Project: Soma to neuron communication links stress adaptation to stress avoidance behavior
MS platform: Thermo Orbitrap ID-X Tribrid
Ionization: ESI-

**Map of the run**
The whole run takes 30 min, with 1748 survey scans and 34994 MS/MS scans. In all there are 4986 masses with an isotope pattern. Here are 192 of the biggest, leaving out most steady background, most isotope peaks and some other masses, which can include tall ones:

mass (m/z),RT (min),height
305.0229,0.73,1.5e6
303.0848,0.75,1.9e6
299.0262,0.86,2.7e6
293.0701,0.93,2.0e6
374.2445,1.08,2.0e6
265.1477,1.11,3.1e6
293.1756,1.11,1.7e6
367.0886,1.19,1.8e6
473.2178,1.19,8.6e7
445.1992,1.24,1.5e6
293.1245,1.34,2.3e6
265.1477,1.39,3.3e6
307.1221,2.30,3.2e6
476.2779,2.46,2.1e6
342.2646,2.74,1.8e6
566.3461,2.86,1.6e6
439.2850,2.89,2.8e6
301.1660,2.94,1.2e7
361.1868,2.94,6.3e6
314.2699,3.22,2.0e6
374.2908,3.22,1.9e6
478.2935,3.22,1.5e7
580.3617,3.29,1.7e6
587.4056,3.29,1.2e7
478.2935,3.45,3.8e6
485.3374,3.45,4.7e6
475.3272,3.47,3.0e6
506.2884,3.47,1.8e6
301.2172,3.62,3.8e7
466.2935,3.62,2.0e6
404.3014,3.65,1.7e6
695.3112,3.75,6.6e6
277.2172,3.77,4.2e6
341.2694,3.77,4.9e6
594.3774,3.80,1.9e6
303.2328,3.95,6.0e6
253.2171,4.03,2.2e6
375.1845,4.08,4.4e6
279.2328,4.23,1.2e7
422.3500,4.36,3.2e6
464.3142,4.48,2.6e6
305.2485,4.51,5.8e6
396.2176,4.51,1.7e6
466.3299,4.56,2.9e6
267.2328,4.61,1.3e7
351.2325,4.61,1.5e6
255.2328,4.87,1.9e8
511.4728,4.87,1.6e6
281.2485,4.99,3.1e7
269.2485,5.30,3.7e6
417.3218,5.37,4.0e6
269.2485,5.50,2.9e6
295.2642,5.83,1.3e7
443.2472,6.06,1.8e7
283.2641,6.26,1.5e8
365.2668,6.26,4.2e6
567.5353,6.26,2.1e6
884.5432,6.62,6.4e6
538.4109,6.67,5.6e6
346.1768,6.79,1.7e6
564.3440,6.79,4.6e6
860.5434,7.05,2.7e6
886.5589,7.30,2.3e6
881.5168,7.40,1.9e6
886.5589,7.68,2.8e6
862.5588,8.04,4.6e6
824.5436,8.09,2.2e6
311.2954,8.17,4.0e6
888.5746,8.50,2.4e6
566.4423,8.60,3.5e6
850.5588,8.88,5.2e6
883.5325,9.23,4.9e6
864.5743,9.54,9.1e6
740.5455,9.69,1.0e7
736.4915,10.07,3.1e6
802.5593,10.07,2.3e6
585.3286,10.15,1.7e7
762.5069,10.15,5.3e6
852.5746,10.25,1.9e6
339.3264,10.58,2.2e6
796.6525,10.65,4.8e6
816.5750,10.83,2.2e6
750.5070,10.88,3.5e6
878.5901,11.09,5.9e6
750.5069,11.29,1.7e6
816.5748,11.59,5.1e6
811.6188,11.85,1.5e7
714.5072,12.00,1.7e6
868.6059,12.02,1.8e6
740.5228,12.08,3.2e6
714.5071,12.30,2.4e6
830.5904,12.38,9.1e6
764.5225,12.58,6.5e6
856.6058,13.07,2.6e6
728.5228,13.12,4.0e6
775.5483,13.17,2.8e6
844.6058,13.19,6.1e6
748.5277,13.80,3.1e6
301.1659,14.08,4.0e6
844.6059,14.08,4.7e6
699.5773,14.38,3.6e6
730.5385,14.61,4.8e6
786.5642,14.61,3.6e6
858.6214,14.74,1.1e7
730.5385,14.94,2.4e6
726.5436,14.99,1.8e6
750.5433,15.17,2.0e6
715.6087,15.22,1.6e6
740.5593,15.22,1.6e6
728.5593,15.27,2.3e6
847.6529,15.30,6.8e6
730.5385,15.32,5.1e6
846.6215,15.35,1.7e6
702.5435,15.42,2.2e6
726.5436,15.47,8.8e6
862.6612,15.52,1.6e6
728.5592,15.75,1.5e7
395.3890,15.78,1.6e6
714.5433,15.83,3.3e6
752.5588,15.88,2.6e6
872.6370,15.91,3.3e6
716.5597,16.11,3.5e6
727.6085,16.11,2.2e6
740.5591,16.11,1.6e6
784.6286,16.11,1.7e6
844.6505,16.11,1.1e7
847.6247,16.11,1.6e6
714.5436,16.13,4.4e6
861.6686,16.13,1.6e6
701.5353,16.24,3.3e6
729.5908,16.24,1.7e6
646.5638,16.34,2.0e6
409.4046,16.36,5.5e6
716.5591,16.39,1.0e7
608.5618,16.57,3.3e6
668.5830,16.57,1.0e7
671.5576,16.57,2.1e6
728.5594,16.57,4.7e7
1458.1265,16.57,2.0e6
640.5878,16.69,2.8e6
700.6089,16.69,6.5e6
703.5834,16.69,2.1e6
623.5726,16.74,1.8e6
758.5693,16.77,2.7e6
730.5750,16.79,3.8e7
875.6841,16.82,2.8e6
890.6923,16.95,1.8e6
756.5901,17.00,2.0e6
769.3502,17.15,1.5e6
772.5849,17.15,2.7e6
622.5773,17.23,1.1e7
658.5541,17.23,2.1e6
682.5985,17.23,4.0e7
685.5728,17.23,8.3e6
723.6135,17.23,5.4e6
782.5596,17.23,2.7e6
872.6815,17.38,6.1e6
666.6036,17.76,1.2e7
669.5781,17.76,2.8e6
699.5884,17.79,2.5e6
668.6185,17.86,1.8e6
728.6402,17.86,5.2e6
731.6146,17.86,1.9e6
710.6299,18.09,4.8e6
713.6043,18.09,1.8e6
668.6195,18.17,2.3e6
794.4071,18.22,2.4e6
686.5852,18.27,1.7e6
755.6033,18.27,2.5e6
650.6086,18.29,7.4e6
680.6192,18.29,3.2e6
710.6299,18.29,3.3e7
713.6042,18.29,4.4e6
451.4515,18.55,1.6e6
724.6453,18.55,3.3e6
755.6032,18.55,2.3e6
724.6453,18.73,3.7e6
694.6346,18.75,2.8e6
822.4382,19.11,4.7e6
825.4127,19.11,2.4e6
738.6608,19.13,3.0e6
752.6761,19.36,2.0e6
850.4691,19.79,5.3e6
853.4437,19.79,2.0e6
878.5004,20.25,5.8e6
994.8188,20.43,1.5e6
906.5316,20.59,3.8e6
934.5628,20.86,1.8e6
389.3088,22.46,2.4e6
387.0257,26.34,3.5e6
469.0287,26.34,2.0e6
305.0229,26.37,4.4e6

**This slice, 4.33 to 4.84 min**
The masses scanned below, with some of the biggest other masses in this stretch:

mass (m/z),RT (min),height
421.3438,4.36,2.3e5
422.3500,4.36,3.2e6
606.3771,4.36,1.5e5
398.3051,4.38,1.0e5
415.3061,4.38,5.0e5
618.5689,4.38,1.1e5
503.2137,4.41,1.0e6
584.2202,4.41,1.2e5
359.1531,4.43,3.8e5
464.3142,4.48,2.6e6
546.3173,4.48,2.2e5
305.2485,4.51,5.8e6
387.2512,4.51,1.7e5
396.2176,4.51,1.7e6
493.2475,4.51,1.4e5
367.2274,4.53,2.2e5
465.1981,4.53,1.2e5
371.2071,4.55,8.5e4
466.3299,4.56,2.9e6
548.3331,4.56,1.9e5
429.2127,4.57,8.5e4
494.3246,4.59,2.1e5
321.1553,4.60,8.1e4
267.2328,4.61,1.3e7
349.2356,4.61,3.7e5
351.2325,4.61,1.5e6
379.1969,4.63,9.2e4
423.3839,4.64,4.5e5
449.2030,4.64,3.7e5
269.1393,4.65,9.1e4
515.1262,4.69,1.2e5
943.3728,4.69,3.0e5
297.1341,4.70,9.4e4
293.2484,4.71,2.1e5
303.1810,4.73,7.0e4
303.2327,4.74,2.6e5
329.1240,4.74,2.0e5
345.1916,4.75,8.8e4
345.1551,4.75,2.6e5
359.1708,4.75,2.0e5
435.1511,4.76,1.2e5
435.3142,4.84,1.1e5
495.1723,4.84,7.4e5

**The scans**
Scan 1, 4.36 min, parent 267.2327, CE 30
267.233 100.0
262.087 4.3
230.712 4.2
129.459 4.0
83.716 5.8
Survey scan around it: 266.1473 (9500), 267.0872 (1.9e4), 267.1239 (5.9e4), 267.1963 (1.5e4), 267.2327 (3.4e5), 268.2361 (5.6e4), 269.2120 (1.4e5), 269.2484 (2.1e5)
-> Composition C17H31O2-; not identified further. This scan alone may not settle the call.

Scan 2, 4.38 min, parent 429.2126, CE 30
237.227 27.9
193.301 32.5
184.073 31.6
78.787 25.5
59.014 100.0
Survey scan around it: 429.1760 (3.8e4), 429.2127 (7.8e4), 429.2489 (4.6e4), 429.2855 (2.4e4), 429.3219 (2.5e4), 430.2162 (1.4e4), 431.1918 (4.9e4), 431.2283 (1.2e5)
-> Ion formula probably C21H33O9-. This scan alone may not settle the call. Estimated probability 0.77. The spectrum may be mixed.

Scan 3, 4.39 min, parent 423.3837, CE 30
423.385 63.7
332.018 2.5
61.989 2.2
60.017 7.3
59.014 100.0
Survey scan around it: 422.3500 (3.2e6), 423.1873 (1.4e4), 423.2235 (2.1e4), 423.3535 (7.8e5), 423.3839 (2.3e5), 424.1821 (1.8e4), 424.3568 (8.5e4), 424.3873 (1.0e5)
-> Tentatively the lipid FA 27:1;O (C27H52O3, [M-H]-). Estimated probability 0.65. The spectrum may be mixed.

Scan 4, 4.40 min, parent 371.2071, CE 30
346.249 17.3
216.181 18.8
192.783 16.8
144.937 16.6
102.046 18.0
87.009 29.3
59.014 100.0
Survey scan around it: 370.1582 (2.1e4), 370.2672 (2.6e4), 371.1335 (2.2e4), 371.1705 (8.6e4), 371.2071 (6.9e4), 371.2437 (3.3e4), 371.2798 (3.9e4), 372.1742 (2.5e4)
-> Peaks explained: 87.009 C3H3O3-, 59.014 C2H3O2-. Ion formula probably C19H31O7-. Estimated probability 0.79. The spectrum may be mixed.

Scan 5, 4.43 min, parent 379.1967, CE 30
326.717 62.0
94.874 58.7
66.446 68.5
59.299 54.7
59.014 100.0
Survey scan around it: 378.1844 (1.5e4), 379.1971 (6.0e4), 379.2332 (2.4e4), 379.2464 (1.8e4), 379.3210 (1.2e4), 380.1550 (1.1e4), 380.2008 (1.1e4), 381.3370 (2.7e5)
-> Ion formula probably C17H31O9-. Some main peaks are unassigned, so the spectrum may be mixed.

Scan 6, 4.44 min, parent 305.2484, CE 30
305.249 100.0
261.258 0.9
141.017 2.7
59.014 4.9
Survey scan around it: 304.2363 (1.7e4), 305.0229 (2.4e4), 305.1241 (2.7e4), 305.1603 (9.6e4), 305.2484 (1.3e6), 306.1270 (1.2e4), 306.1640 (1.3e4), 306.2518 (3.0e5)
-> Precursor loses CO2 to 261.258. Fragments: 261.258 C19H33-, 59.014 C2H3O2-. Tentatively the lipid FA 20:3 (C20H34O2, [M-H]-). Estimated probability 0.51.

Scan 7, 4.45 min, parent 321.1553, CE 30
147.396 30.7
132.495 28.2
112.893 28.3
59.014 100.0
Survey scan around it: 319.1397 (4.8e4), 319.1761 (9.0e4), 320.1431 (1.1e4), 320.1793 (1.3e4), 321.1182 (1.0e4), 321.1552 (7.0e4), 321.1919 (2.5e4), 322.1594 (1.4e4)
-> Ion formula probably C14H25O8-. This scan alone may not settle the call. Estimated probability 0.89.

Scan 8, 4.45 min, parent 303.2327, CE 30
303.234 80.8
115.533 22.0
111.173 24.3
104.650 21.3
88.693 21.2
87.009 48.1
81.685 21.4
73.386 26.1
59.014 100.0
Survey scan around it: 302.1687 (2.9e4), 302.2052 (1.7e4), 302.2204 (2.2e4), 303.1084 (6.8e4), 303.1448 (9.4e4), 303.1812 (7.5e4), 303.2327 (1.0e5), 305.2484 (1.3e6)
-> Composition C20H31O2-; not identified further. This scan alone may not settle the call. Some main peaks are unassigned, so the spectrum may be mixed. The spectrum may be mixed.

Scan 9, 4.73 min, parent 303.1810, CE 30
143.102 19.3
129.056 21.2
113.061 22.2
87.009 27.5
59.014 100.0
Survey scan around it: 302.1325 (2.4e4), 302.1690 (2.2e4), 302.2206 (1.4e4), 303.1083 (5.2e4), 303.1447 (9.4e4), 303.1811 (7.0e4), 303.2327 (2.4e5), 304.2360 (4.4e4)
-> Fragments: 87.009 C3H3O3-, 59.014 C2H3O2-. Composition C15H27O6-; not identified further. Estimated probability 0.97.

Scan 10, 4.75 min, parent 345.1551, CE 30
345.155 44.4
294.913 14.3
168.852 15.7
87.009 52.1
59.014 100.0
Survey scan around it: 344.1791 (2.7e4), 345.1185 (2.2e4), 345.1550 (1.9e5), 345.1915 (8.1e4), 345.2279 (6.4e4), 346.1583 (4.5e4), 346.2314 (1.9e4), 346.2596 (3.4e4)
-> Fragments: 87.009 C3H3O3-, 59.014 C2H3O2-. Ion formula probably C16H25O8-. Estimated probability 0.85.

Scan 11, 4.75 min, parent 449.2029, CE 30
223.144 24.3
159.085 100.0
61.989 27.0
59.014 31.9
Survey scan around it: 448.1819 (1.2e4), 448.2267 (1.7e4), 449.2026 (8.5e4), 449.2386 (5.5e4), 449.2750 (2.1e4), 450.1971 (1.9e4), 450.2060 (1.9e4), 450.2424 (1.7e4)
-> Ion formula probably C20H33O11-. This ion alone may not settle the call. Some main peaks are unassigned, so the spectrum may be mixed.

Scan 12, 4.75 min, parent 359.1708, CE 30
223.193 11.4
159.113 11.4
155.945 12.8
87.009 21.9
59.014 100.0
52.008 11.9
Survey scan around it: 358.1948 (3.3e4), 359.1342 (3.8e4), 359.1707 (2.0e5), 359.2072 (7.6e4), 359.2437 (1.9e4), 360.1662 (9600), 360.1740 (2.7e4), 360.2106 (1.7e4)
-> Peaks explained: 87.009 C3H3O3-, 59.014 C2H3O2-. Ion formula probably C17H27O8-. Estimated probability 0.54.

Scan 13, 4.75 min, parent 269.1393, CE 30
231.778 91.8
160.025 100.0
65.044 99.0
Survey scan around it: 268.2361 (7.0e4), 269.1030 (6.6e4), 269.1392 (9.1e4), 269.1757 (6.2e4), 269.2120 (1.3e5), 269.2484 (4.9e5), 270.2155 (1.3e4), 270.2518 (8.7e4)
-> Ion formula probably C14H21O5-. This scan alone may not settle the call. The spectrum may be mixed.

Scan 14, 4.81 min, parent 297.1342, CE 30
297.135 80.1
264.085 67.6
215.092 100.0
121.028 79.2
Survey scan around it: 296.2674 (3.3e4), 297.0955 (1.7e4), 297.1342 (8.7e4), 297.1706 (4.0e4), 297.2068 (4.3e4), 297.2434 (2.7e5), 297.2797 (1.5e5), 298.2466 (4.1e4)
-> Ion formula probably C15H21O6-. This scan alone may not settle the call. The spectrum may be mixed.

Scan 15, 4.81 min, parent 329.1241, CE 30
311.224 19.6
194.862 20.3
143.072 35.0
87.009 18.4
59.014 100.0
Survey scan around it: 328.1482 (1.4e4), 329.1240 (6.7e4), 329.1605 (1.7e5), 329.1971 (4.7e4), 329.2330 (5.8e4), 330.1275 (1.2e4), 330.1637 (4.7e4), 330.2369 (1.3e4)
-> Ion formula probably C15H21O8-. This scan alone may not settle the call. Estimated probability 0.89. The spectrum may be mixed.

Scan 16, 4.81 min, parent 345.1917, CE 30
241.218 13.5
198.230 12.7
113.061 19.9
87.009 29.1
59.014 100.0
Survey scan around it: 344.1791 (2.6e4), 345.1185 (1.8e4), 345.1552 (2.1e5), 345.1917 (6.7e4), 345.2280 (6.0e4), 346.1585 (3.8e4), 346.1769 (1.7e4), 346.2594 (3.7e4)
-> Peaks explained: 87.009 C3H3O3-, 59.014 C2H3O2-. Ion formula probably C17H29O7-. Estimated probability 0.53. The spectrum may be mixed.

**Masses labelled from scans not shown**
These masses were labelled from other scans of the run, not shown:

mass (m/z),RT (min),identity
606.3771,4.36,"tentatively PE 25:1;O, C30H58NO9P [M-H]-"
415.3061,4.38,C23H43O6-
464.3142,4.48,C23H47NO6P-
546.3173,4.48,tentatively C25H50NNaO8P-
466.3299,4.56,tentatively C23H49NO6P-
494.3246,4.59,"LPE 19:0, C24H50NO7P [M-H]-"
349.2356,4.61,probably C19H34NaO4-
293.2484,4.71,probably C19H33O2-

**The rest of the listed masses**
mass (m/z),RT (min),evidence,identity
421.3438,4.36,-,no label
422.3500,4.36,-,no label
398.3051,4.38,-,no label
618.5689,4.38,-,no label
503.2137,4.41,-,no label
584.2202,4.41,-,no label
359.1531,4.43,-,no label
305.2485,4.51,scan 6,"tentatively FA 20:3, C20H34O2 [M-H]-"
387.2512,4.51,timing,probably [M-H+CH3COONa]- of the molecule that gives 305.2485 (tentatively FA 20:3)
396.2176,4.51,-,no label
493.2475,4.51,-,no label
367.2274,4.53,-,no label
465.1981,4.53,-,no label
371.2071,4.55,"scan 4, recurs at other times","tentatively C19H31O7- (the spectrum may be mixed) (perhaps background, or a peak's tail)"
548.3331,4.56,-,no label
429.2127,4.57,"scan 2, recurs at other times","tentatively C21H33O9- (the spectrum may be mixed) (perhaps background, or a peak's tail)"
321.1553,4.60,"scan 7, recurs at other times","tentatively C14H25O8- (perhaps background, or a peak's tail)"
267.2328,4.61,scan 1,probably C17H31O2-
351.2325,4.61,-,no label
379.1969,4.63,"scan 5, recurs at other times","tentatively C17H31O9- (the spectrum may be mixed) (perhaps background, or a peak's tail)"
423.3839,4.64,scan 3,"tentatively FA 27:1;O, C27H52O3 [M-H]- (the spectrum may be mixed)"
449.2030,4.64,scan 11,tentatively C20H33O11- (the spectrum may be mixed)
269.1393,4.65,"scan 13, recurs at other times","tentatively C14H21O5- (the spectrum may be mixed) (perhaps background, or a peak's tail)"
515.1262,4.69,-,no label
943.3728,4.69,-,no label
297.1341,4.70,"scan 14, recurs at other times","tentatively C15H21O6- (the spectrum may be mixed) (perhaps background, or a peak's tail)"
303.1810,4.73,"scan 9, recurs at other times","C15H27O6- (perhaps background, or a peak's tail)"
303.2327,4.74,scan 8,probably C20H31O2- (the spectrum may be mixed)
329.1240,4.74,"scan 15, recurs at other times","tentatively C15H21O8- (the spectrum may be mixed) (perhaps background, or a peak's tail)"
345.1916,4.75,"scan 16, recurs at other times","tentatively C17H29O7- (the spectrum may be mixed) (perhaps background, or a peak's tail)"
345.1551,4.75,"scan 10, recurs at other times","tentatively C16H25O8- (perhaps background, or a peak's tail)"
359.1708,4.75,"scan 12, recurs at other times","tentatively C17H27O8- (perhaps background, or a peak's tail)"
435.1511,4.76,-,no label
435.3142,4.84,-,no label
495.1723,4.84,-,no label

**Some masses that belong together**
- At 4.51 min, 2 masses probably come from one molecule, tentatively FA 20:3 (C20H34O2): 305.2485 [M-H]- and 387.2512 [M-H+CH3COONa]-.